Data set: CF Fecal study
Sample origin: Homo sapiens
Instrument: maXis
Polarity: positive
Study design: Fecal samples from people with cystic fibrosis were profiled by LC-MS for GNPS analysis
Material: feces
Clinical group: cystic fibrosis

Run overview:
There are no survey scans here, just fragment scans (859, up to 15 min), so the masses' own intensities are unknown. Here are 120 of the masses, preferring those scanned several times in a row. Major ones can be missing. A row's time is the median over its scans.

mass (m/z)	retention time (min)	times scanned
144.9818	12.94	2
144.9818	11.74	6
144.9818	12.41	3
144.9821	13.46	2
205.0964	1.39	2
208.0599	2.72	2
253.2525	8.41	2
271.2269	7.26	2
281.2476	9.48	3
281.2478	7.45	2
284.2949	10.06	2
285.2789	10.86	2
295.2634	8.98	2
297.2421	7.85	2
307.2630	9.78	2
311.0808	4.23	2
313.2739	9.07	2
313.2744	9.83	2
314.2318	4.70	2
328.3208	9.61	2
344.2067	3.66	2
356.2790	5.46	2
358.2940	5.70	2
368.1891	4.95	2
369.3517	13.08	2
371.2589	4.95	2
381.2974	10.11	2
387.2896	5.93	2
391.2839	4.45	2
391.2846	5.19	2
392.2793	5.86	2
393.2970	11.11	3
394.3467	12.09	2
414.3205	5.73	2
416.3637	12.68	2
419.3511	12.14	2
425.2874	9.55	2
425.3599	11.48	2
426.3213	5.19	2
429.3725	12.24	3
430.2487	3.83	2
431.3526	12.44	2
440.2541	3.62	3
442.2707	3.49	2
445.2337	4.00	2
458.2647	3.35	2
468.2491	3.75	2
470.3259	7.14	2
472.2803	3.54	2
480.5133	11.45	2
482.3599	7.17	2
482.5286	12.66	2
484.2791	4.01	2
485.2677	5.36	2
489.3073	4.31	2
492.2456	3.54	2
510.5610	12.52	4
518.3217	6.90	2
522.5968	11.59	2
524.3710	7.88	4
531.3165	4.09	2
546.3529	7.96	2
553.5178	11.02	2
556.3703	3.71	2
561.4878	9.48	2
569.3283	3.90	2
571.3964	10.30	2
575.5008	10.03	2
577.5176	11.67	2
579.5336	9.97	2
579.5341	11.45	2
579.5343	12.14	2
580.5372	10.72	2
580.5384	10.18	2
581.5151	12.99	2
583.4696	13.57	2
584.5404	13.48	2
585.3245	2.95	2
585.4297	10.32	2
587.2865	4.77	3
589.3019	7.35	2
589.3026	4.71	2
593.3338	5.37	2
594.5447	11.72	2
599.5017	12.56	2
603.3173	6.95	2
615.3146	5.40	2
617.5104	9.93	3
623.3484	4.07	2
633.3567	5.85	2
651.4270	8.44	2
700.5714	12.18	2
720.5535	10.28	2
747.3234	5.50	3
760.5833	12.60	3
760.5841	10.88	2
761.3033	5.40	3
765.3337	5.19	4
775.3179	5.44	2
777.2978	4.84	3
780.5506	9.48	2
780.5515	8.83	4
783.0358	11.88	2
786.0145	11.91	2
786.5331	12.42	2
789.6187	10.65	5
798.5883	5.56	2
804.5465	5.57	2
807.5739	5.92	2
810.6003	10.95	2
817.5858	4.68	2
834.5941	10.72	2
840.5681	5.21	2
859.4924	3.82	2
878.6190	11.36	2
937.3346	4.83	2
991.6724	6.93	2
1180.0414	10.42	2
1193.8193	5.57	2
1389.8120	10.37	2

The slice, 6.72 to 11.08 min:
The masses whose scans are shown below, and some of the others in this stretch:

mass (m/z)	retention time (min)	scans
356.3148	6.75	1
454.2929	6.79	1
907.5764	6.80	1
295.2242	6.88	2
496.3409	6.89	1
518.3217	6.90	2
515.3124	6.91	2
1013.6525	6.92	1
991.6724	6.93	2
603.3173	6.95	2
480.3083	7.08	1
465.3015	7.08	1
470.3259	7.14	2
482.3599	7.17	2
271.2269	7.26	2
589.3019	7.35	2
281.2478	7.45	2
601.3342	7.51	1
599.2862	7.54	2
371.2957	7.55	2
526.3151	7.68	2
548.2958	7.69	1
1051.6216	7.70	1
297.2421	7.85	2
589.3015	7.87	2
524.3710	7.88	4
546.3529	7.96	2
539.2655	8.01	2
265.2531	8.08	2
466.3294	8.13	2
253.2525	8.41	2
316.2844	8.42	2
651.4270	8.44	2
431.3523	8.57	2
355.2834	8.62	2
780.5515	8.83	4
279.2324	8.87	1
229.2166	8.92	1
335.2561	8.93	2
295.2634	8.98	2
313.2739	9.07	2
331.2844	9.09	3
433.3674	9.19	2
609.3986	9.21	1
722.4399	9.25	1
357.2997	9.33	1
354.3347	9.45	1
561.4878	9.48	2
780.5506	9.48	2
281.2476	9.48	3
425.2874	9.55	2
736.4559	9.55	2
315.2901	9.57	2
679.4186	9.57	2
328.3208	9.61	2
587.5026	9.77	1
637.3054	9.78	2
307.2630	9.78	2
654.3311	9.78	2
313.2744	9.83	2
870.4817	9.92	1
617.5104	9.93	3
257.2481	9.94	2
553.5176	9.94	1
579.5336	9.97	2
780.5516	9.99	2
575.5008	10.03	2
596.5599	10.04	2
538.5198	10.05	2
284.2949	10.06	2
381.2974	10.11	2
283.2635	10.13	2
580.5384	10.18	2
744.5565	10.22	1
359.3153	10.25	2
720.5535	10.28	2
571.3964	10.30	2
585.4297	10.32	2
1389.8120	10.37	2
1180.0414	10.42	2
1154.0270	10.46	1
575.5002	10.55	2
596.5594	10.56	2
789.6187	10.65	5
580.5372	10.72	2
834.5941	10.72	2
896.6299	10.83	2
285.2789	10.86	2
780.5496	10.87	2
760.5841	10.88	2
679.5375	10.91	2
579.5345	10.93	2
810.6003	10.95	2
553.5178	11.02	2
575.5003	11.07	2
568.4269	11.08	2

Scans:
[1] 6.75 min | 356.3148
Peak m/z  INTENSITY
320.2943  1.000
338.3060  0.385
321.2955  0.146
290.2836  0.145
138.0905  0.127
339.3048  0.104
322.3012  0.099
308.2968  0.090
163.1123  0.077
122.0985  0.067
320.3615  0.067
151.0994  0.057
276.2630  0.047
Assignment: Tentatively the lipid Cer 21:1;O2 (C21H41NO3, [M+H]+).
Peaks: m/z 138.0905 C8H12NO+ | m/z 163.1123 C11H15O+ | m/z 290.2836 C20H36N+ | m/z 320.2943 C21H38NO+ (loss of 2 H2O) | m/z 338.3060 C21H40NO2+ (loss of H2O)

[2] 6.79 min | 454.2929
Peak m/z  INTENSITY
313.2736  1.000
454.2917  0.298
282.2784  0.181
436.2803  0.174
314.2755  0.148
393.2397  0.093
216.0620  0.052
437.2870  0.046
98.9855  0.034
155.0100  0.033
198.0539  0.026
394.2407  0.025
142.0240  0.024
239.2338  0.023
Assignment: LPE 16:0, C21H44NO7P, [M+H]+; lysophosphatidylethanolamine by its class-specific fragments.
Peaks: m/z 216.0620 C5H15NO6P+ | m/z 282.2784 C18H36NO+ (loss of C3H9O6P) | m/z 313.2736 C19H37O3+ (loss of C2H8NO4P) | m/z 393.2397 C19H38O6P+ (loss of C2H7NO) | m/z 436.2803 C21H43NO6P+ (loss of H2O) | m/z 454.2917 C21H45NO7P+ precursor

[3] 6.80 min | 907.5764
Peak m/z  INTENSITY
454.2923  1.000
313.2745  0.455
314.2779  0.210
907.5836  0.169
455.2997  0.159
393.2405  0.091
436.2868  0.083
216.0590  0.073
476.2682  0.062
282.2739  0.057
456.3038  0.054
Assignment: Comes out with scan 2, and together they fit one molecule, C21H44NO7P, as [M+H]+ there and [2M+H]+ here. The ion is then C42H89N2O14P2+.

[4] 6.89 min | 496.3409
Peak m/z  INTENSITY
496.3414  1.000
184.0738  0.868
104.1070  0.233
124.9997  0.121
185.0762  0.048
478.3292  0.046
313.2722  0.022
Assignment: [M+H]+ of LPC 16:0, C24H50NO7P (rule-based lipid annotation). The spectrum gives chain length, not branching or attachment site.
Peaks: m/z 104.1070 C5H14NO+ | m/z 124.9997 C2H6O4P+ | m/z 184.0738 C5H15NO4P+ | m/z 478.3292 C24H49NO6P+ (loss of H2O) | m/z 496.3414 C24H51NO7P+ precursor

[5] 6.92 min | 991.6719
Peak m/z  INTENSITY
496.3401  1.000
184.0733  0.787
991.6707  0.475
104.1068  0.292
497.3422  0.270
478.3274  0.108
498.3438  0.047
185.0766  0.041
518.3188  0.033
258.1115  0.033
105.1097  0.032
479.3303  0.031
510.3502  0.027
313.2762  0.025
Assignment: Appears at about the same time as scan 4, and together they fit one molecule, C24H50NO7P, as [M+H]+ there and [2M+H]+ here. The ion is then C48H101N2O14P2+.
Peaks: m/z 104.1068 C5H14NO+ | m/z 184.0733 C5H15NO4P+ | m/z 991.6707 C48H101N2O14P2+ precursor

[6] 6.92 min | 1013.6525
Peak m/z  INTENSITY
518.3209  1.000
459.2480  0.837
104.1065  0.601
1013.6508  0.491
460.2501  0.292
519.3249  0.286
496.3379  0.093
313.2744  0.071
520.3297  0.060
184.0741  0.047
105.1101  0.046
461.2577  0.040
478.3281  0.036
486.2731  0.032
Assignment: Comes out with scan 4, and the two masses fit one molecule, C24H50NO7P, as [M+H]+ there and [2M+Na]+ here. That would make the ion C48H100N2NaO14P2+.
Peaks: m/z 104.1065 C5H14NO+ | m/z 1013.6508 C48H100N2NaO14P2+ precursor

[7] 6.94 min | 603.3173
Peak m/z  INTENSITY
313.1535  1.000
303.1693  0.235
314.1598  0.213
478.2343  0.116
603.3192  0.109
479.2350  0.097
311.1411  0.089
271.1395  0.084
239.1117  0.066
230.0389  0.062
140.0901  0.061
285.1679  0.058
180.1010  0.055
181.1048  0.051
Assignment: The ion is C34H43N4O6+. Likely class: Tetrapyrroles and derivatives.
Peaks: m/z 180.1010 C10H14NO2+ | m/z 230.0389 C7H8N3O6+ | m/z 271.1395 C11H19N4O4+ | m/z 285.1679 C15H25O5+ | m/z 303.1693 C17H23N2O3+ | m/z 313.1535 C18H21N2O3+ | m/z 479.2350 C31H31N2O3+ | m/z 603.3192 C34H43N4O6+ precursor

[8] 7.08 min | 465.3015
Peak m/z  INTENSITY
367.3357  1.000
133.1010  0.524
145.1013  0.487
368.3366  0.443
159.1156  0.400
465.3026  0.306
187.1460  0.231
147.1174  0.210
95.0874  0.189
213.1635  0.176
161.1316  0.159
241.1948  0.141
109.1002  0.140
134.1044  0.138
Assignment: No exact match. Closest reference: 7alpha-Hydroxycholesterol, CC(C)CCCC(C)C1CCC2C3C(O)C=C4CC(O)CCC4(C)C3CCC12C ([M+H-H2O]+ 385.3465), shifted by +79.9568 (+O3S). Ion formula C27H45O4S+. The link is tentative.
Peaks: m/z 109.1002 C8H13+ | m/z 133.1010 C10H13+ | m/z 145.1013 C11H13+ | m/z 147.1174 C11H15+ | m/z 159.1156 C12H15+ | m/z 161.1316 C12H17+ | m/z 213.1635 C16H21+ | m/z 241.1948 C18H25+ | m/z 367.3357 C27H43+ (loss of H2O4S) | m/z 465.3026 C27H45O4S+ precursor

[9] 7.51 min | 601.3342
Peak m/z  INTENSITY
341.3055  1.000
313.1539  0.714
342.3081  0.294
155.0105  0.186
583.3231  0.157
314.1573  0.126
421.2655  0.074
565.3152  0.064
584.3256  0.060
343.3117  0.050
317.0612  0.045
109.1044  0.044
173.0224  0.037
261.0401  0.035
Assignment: Likely the lipid LPI 18:0 (C27H53O12P, [M+H]+).
Peaks: m/z 155.0105 C3H8O5P+ | m/z 313.1539 C16H26O4P+ | m/z 317.0612 C9H18O10P+ | m/z 341.3055 C21H41O3+ | m/z 565.3152 C27H50O10P+ (loss of 2 H2O) | m/z 583.3231 C27H52O11P+ (loss of H2O)

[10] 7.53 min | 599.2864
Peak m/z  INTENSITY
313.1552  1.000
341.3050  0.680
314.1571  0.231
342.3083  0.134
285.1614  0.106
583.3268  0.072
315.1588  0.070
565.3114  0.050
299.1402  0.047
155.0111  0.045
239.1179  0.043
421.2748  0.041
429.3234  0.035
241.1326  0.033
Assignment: Tentatively C=CC1=C(C)C(=Cc2[nH]c(Cc3[nH]c(C=C4NC(=O)C(C)=C4C=C)c(C)c3CCC(=O)O)c(CCC(=O)OC)c2C)NC1=O or a related isomer (C34H38N4O6, [M+H]+).
Peaks: m/z 239.1179 C15H15N2O+ | m/z 285.1614 C22H21+ | m/z 299.1402 C17H19N2O3+ | m/z 313.1552 C18H21N2O3+
Ranked candidates for C34H38N4O6 [M+H]+: C=CC1=C(C)C(=Cc2[nH]c(Cc3[nH]c(C=C4NC(=O)C(C)=C4C=C)c(C)c3CCC(=O)O)c(CCC(=O)OC)c2C)NC1=O: 0.17 | C=CC1=C(C)C(=O)NC1=Cc1[nH]c(C(C)c2[nH]c(C=C3NC(=O)C(C)=C3C=C)c(C)c2CCC(=O)O)c(CCC(=O)O)c1C: 0.10 | C=CC1=C(C)C(=Cc2[nH]c(Cc3[nH]c(C=C4NC(=O)C(C)=C4C=C)c(C)c3CCC(=O)OC)c(CCC(=O)O)c2C)NC1=O: 0.08 | C=CC1=C(C)C(=O)NC1=Cc1[nH]c(Cc2[nH]c(C=C3NC(=O)C(C)=C3C=C)c(C)c2CCC(=O)OC)c(CCC(=O)O)c1C: 0.05 | other: 0.60

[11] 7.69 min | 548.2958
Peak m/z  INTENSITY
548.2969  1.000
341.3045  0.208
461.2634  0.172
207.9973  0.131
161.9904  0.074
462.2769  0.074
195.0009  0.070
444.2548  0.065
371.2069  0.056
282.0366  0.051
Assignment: Likely the lipid LPS 18:0 (C24H48NO9P, [M+Na]+).
Peaks: m/z 207.9973 C3H8NNaO6P+ | m/z 341.3045 C21H41O3+ | m/z 548.2969 C24H48NNaO9P+ precursor

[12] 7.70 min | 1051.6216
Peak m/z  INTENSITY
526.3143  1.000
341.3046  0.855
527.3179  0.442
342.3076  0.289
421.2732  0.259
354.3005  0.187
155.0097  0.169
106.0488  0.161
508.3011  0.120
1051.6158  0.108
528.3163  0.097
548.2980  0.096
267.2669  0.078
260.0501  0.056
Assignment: Comes out with scan 11, and together they fit one molecule, C24H48NO9P, as [M+Na]+ there and [2M+H]+ here. The ion is then C48H97N2O18P2+.
Peaks: m/z 106.0488 C3H8NO3+ | m/z 155.0097 C3H8O5P+ | m/z 267.2669 C18H35O+ | m/z 341.3046 C21H41O3+ | m/z 354.3005 C21H40NO3+ | m/z 1051.6158 C48H97N2O18P2+ precursor

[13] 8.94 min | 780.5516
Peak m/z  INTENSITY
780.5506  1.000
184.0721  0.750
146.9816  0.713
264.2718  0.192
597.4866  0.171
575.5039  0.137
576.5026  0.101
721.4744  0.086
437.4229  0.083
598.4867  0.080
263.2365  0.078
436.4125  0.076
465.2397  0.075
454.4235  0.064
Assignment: Tentatively the lipid PC 36:5 (C44H78NO8P, [M+H]+).
Peaks: m/z 184.0721 C5H15NO4P+ | m/z 263.2365 C18H31O+ | m/z 436.4125 C28H54NO2+ | m/z 454.4235 C28H56NO3+ | m/z 465.2397 C25H38O6P+ | m/z 575.5039 C37H67O4+ | m/z 721.4744 C41H70O8P+ (loss of C3H9N) | m/z 780.5506 C44H79NO8P+ precursor

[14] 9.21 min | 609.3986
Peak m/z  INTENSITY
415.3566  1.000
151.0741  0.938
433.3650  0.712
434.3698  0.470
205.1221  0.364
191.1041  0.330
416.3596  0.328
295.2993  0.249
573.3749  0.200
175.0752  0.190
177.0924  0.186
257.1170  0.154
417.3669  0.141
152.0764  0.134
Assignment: Neutral losses: 2 H2O to 573.3749, C6H8O6 to 433.3650. Formula candidates: C32H58NaO9+ 0.10. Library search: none.

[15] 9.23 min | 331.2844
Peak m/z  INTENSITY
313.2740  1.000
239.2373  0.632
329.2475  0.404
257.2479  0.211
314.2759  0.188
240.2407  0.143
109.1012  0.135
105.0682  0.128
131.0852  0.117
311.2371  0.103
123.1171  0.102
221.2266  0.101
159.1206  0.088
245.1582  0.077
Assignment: Tentatively the lipid MG 16:0 (C19H38O4, [M+H]+).
Peaks: m/z 109.1012 C8H13+ | m/z 123.1171 C9H15+ | m/z 131.0852 C10H11+ | m/z 221.2266 C16H29+ | m/z 239.2373 C16H31O+ (loss of C3H8O3) | m/z 257.2479 C16H33O2+ (loss of C3H6O2) | m/z 313.2740 C19H37O3+ (loss of H2O)

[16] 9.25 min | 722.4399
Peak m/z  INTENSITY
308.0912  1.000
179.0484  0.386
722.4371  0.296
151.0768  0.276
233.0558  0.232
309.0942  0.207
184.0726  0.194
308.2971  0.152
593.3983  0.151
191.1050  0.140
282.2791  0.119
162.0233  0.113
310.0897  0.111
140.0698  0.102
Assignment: Neutral losses: C5H7NO3 to 593.3983. No confident formula. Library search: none.

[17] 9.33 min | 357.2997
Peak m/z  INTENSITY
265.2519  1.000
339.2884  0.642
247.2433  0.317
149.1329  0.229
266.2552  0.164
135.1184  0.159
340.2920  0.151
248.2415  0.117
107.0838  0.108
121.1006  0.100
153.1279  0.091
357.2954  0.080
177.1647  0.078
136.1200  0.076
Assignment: Tentative composition C21H41O4+. This ion alone may not settle the call.
Peaks: m/z 121.1006 C9H13+ | m/z 149.1329 C11H17+ | m/z 153.1279 C10H17O+ | m/z 265.2519 C18H33O+ (loss of C3H8O3) | m/z 339.2884 C21H39O3+ (loss of H2O) | m/z 357.2954 C21H41O4+ precursor

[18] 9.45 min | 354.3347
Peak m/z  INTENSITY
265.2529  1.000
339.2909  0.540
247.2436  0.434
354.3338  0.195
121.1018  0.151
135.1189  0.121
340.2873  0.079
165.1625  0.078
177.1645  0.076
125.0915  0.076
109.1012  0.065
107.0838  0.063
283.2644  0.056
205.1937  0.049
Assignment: By mass alone: 121.1018 C9H13+, 109.1012 C8H13+. No confident formula. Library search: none.

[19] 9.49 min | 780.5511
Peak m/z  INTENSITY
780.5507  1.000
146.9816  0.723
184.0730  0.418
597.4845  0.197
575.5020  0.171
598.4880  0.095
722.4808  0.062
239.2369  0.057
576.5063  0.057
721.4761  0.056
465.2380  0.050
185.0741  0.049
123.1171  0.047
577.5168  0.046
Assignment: Tentatively the lipid PC 34:2 (C42H80NO8P, [M+Na]+).
Peaks: m/z 123.1171 C9H15+ | m/z 146.9816 C2H5NaO4P+ | m/z 239.2369 C16H31O+ | m/z 465.2380 C23H39NaO6P+ | m/z 721.4761 C39H71NaO8P+ (loss of C3H9N) | m/z 780.5507 C42H80NNaO8P+ precursor

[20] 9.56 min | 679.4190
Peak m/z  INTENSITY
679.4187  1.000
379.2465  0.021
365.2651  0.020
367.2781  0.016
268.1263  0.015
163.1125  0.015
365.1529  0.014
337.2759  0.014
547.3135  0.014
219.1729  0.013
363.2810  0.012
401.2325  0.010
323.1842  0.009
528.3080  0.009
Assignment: [M+Na]+ of C39H60O8; best candidate, uncertain: CC(C)(C)c1cc(CCC(=O)OCC(CO)(CO)COC(=O)CCc2cc(C(C)(C)C)c(O)c(C(C)(C)C)c2)cc(C(C)(C)C)c1O. Likely class: Benzene and substituted derivatives. This ion alone may not settle the call.
Peaks: m/z 219.1729 C15H23O+ | m/z 365.1529 C26H21O2+ | m/z 365.2651 C20H38NaO4+ | m/z 401.2325 C24H33O5+ | m/z 679.4187 C39H60NaO8+ precursor

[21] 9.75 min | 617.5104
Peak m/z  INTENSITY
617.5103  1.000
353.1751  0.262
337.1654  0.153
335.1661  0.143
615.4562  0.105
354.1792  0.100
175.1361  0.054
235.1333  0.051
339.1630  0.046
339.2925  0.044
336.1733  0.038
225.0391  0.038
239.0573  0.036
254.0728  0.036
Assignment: The ion is C37H70NaO5+. A better scan would help confirm this.

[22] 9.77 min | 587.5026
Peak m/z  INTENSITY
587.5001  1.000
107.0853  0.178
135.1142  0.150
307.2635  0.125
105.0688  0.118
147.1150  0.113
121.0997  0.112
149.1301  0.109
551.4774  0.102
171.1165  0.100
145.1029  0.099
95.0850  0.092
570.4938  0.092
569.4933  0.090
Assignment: Tentative composition C38H67O4+.

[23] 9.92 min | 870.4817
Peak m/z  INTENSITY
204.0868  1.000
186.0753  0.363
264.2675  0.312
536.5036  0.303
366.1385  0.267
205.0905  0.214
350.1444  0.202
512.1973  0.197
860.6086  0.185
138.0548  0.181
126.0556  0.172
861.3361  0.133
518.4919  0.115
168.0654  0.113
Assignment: By mass alone: 126.0556 C6H8NO2+. No confident formula. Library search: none.

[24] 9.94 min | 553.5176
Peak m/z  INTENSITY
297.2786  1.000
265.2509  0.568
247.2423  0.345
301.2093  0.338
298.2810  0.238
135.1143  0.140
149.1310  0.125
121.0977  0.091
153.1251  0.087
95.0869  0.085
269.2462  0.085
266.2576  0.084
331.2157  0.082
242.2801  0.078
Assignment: Formula candidates: C35H69O4+ 0.59. Top candidate: [M+H]+ of C35H68O4. Assuming C35H69O4+: peaks explained: 297.2786 C19H37O2+, 269.2462 C17H33O2+, 265.2509 C18H33O+, 247.2423 C18H31+. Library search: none.

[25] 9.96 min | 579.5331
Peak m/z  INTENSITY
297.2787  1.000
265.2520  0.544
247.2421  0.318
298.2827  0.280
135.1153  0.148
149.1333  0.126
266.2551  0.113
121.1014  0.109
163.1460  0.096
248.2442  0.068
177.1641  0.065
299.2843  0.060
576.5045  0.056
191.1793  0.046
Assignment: Tentative composition C37H71O4+.
Peaks: m/z 121.1014 C9H13+ | m/z 177.1641 C13H21+ | m/z 191.1793 C14H23+ | m/z 247.2421 C18H31+ | m/z 265.2520 C18H33O+ | m/z 297.2787 C19H37O2+

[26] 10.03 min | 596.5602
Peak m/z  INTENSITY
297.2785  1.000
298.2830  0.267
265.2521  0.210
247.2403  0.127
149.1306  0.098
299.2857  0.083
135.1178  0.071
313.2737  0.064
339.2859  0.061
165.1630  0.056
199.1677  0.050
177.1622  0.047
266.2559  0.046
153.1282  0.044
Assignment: Ion C37H74NO4+, likely [M+NH4]+ of C37H70O4; structure open.
Peaks: m/z 165.1630 C12H21+ | m/z 199.1677 C12H23O2+ | m/z 247.2403 C18H31+ | m/z 265.2521 C18H33O+ | m/z 297.2785 C19H37O2+ | m/z 313.2737 C19H37O3+

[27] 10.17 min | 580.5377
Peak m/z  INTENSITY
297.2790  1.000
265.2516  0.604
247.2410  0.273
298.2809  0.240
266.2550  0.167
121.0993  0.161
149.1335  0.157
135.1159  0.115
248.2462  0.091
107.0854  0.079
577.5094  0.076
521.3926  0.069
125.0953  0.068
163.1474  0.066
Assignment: By mass alone: 163.1474 C12H19+, 135.1159 C10H15+, 107.0854 C8H11+. No confident formula. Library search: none.

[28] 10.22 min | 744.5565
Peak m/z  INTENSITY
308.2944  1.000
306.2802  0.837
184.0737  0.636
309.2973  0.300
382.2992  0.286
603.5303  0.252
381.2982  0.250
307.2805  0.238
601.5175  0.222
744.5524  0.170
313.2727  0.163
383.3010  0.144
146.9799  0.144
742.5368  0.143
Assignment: Tentative composition C41H79NO8P+.
Peaks: m/z 184.0737 C5H15NO4P+ | m/z 306.2802 C20H36NO+ | m/z 308.2944 C20H38NO+ | m/z 313.2727 C19H37O3+ | m/z 381.2982 C23H41O4+ | m/z 601.5175 C39H69O4+ | m/z 603.5303 C39H71O4+ (loss of C2H8NO4P) | m/z 744.5524 C41H79NO8P+ precursor

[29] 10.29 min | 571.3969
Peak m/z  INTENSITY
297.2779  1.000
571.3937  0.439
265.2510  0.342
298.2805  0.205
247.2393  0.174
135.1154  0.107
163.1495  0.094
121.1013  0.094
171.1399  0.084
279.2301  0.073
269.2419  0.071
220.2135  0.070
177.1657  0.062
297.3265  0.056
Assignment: By mass alone: 121.1013 C9H13+. No confident formula. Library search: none.

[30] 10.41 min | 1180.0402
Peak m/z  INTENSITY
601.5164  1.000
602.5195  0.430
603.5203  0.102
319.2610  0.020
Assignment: Tentative composition C74H140NaO8+. This ion alone may not settle the call. Much of the strong signal is not assigned to this ion.

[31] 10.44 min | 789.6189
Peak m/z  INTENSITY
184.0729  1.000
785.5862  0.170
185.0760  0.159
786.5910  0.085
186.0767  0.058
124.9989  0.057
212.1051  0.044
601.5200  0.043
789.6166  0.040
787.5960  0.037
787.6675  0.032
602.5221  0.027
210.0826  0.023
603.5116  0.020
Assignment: Likely the lipid PC 36:1 (C44H86NO8P, [M+H]+). What was isolated is the M+1 isotope of that ion.

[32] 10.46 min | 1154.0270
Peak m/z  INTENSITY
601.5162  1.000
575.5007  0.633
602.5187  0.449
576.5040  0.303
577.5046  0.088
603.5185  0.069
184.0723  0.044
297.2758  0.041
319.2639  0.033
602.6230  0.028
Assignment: Tentative composition C74H137O8+. This ion alone may not settle the call. Much of the strong signal is not assigned to this ion.

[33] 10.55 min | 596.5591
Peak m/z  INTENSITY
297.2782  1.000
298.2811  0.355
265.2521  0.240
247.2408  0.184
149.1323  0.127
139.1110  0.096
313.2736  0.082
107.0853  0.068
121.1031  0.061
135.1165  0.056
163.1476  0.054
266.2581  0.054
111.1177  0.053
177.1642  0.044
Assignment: Ion C37H74NO4+, likely [M+NH4]+ of C37H70O4; structure open.
Peaks: m/z 107.0853 C8H11+ | m/z 135.1165 C10H15+ | m/z 139.1110 C9H15O+ | m/z 149.1323 C11H17+ | m/z 163.1476 C12H19+ | m/z 177.1642 C13H21+ | m/z 247.2408 C18H31+ | m/z 265.2521 C18H33O+ | m/z 297.2782 C19H37O2+ | m/z 313.2736 C19H37O3+

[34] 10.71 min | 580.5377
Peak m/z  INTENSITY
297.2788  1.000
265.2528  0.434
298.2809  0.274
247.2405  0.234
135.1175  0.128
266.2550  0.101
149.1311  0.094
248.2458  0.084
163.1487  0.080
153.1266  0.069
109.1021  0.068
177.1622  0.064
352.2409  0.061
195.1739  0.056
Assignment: By mass alone: 163.1487 C12H19+, 135.1175 C10H15+. No confident formula. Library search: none.

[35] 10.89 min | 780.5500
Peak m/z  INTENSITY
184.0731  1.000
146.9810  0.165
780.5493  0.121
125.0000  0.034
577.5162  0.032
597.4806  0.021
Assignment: Tentative composition C42H80NNaO8P+. Likely class: Glycerophospholipids.
Peaks: m/z 146.9810 C2H5NaO4P+ | m/z 780.5493 C42H80NNaO8P+ precursor

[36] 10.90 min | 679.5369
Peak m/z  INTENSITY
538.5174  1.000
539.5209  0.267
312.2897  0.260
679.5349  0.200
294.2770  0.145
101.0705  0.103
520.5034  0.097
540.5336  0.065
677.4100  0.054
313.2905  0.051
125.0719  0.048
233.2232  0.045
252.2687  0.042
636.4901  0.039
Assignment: Tentatively the lipid PE-Cer 34:0;O3 (C36H75N2O7P, [M+H]+).
Peaks: m/z 101.0705 C4H9N2O+ | m/z 233.2232 C12H29N2O2+ | m/z 252.2687 C17H34N+ | m/z 294.2770 C19H36NO+ | m/z 312.2897 C19H38NO2+ | m/z 538.5174 C34H68NO3+ (loss of C2H8NO4P) | m/z 540.5336 C34H70NO3+ (loss of C2H6NO4P) | m/z 679.5349 C36H76N2O7P+ precursor

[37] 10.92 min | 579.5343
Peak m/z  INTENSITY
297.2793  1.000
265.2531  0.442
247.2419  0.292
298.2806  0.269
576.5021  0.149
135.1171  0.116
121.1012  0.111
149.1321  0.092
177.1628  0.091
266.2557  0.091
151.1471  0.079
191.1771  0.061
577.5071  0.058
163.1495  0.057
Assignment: Tentative composition C37H71O4+.
Peaks: m/z 121.1012 C9H13+ | m/z 135.1171 C10H15+ | m/z 149.1321 C11H17+ | m/z 151.1471 C11H19+ | m/z 177.1628 C13H21+ | m/z 247.2419 C18H31+ | m/z 265.2531 C18H33O+ | m/z 297.2793 C19H37O2+

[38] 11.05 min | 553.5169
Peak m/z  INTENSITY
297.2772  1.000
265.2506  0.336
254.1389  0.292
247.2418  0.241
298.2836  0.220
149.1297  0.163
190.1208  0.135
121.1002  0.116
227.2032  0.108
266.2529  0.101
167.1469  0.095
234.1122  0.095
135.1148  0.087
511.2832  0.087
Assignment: By mass alone: 121.1002 C9H13+. Formula candidates: C35H69O4+ 0.33. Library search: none.

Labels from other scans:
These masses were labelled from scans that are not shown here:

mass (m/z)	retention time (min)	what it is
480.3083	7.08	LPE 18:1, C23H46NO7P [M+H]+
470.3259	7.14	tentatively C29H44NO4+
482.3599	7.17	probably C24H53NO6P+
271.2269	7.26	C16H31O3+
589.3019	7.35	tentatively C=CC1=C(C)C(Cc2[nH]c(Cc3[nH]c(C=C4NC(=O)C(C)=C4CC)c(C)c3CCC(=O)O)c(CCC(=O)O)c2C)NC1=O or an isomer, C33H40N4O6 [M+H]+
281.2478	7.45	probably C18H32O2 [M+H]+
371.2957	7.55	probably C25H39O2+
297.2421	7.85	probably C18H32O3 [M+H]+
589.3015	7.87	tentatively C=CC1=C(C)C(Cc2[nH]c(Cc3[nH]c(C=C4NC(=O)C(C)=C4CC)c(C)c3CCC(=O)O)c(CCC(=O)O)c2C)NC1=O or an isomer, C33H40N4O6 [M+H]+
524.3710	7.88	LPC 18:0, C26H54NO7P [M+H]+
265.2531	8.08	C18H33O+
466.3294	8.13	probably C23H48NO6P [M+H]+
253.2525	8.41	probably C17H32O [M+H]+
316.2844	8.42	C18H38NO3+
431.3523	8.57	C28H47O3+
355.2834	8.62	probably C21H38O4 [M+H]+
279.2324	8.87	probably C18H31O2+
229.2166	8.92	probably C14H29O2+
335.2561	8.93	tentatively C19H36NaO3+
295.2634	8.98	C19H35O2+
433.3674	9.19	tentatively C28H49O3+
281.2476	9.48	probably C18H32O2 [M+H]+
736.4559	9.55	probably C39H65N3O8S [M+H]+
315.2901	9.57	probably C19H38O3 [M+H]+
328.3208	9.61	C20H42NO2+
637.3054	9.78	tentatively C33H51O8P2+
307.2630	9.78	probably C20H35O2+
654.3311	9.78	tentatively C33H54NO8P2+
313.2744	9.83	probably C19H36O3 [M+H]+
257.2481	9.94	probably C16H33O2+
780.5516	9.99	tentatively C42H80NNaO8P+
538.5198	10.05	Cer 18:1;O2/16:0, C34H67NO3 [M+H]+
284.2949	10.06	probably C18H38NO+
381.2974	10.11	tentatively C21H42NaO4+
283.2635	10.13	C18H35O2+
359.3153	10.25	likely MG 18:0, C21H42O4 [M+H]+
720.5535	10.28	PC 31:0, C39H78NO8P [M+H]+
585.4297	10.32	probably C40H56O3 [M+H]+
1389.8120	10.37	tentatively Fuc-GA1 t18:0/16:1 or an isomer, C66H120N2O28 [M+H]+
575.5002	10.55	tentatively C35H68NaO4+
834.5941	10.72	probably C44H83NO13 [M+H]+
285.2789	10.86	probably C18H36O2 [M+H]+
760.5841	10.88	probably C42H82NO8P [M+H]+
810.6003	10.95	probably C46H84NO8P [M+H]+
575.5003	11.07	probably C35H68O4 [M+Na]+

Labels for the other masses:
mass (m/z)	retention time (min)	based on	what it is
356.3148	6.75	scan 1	tentatively Cer 21:1;O2, C21H41NO3 [M+H]+
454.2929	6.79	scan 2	LPE 16:0, C21H44NO7P [M+H]+
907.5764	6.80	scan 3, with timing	probably [2M+H]+ of the molecule that gives 454.2929 (LPE 16:0)
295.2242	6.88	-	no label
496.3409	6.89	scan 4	LPC 16:0, C24H50NO7P [M+H]+
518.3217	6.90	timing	probably [M+Na]+ of the molecule that gives 496.3409 (LPC 16:0)
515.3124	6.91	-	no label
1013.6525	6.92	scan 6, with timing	probably [2M+Na]+ of the molecule that gives 496.3409 (LPC 16:0)
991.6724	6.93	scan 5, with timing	probably [2M+H]+ of the molecule that gives 496.3409 (LPC 16:0)
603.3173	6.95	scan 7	C34H43N4O6+
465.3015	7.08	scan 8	C27H45O4S+
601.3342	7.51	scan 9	likely LPI 18:0, C27H53O12P [M+H]+
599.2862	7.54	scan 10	tentatively C=CC1=C(C)C(=Cc2[nH]c(Cc3[nH]c(C=C4NC(=O)C(C)=C4C=C)c(C)c3CCC(=O)O)c(CCC(=O)OC)c2C)NC1=O or an isomer, C34H38N4O6 [M+H]+
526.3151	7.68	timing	probably [M+H]+ of the molecule that gives 548.2958 (likely LPS 18:0)
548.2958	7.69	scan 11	likely LPS 18:0, C24H48NO9P [M+Na]+
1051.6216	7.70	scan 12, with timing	probably [2M+H]+ of the molecule that gives 548.2958 (likely LPS 18:0)
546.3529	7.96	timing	probably [M+Na]+ of the molecule that gives 524.3710 (LPC 18:0)
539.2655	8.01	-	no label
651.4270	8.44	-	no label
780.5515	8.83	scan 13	tentatively PC 36:5, C44H78NO8P [M+H]+
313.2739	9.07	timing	probably [M+H-H2O]+ of the molecule that gives 331.2844 (tentatively MG 16:0)
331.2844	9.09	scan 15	tentatively MG 16:0, C19H38O4 [M+H]+
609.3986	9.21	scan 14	no label
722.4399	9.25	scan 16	no label
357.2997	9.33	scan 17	tentatively C21H41O4+
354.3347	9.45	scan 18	no label
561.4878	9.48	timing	probably [2M+H]+ of the molecule that gives 281.2476 (C18H32O2)
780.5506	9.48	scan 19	tentatively PC 34:2, C42H80NO8P [M+Na]+
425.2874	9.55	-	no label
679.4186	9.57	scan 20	tentatively CC(C)(C)c1cc(CCC(=O)OCC(CO)(CO)COC(=O)CCc2cc(C(C)(C)C)c(O)c(C(C)(C)C)c2)cc(C(C)(C)C)c1O, C39H60O8 [M+Na]+, usually a lab contaminant
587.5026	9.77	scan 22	tentatively C38H67O4+
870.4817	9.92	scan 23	no label
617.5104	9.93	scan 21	probably C37H70NaO5+
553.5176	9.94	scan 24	no label
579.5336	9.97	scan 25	tentatively C37H71O4+
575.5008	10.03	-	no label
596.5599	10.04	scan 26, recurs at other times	probably C37H70O4 [M+NH4]+ (perhaps background, or a peak's tail)
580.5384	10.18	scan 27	no label
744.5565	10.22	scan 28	tentatively C41H79NO8P+
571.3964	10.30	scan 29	no label
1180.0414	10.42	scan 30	tentatively C74H140NaO8+ (the spectrum may be mixed)
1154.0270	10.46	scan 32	tentatively C74H137O8+ (the spectrum may be mixed)
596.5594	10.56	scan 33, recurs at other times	probably C37H70O4 [M+NH4]+ (perhaps background, or a peak's tail)
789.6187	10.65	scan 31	perhaps an isotope peak of C44H87NO8P+
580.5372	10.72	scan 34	no label
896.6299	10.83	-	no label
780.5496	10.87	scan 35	tentatively C42H80NNaO8P+
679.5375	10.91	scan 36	tentatively PE-Cer 34:0;O3, C36H75N2O7P [M+H]+
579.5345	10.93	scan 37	tentatively C37H71O4+
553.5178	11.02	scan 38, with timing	probably [M+H]+ of the molecule that gives 575.5003 (C35H68O4)
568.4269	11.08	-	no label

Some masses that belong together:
- At 6.79 min, 2 masses probably come from one molecule, LPE 16:0 (C21H44NO7P): 454.2929 [M+H]+ and 907.5764 [2M+H]+.
- At 6.89 min, 4 masses probably come from one molecule, LPC 16:0 (C24H50NO7P): 496.3409 [M+H]+, 518.3217 [M+Na]+, 991.6724 [2M+H]+ and 1013.6525 [2M+Na]+.
- At 7.69 min, 3 masses probably come from one molecule, likely LPS 18:0 (C24H48NO9P): 548.2958 [M+Na]+, 526.3151 [M+H]+ and 1051.6216 [2M+H]+.
- At 7.88 min, 2 masses probably come from one molecule, LPC 18:0 (C26H54NO7P): 524.3710 [M+H]+ and 546.3529 [M+Na]+.
- At 9.09 min, 2 masses probably come from one molecule, tentatively MG 16:0 (C19H38O4): 331.2844 [M+H]+ and 313.2739 [M+H-H2O]+.
- At 9.48 min, 2 masses probably come from one molecule, C18H32O2: 281.2476 [M+H]+ and 561.4878 [2M+H]+.
- At 11.07 min, 2 masses probably come from one molecule, C35H68O4: 575.5003 [M+Na]+ and 553.5178 [M+H]+.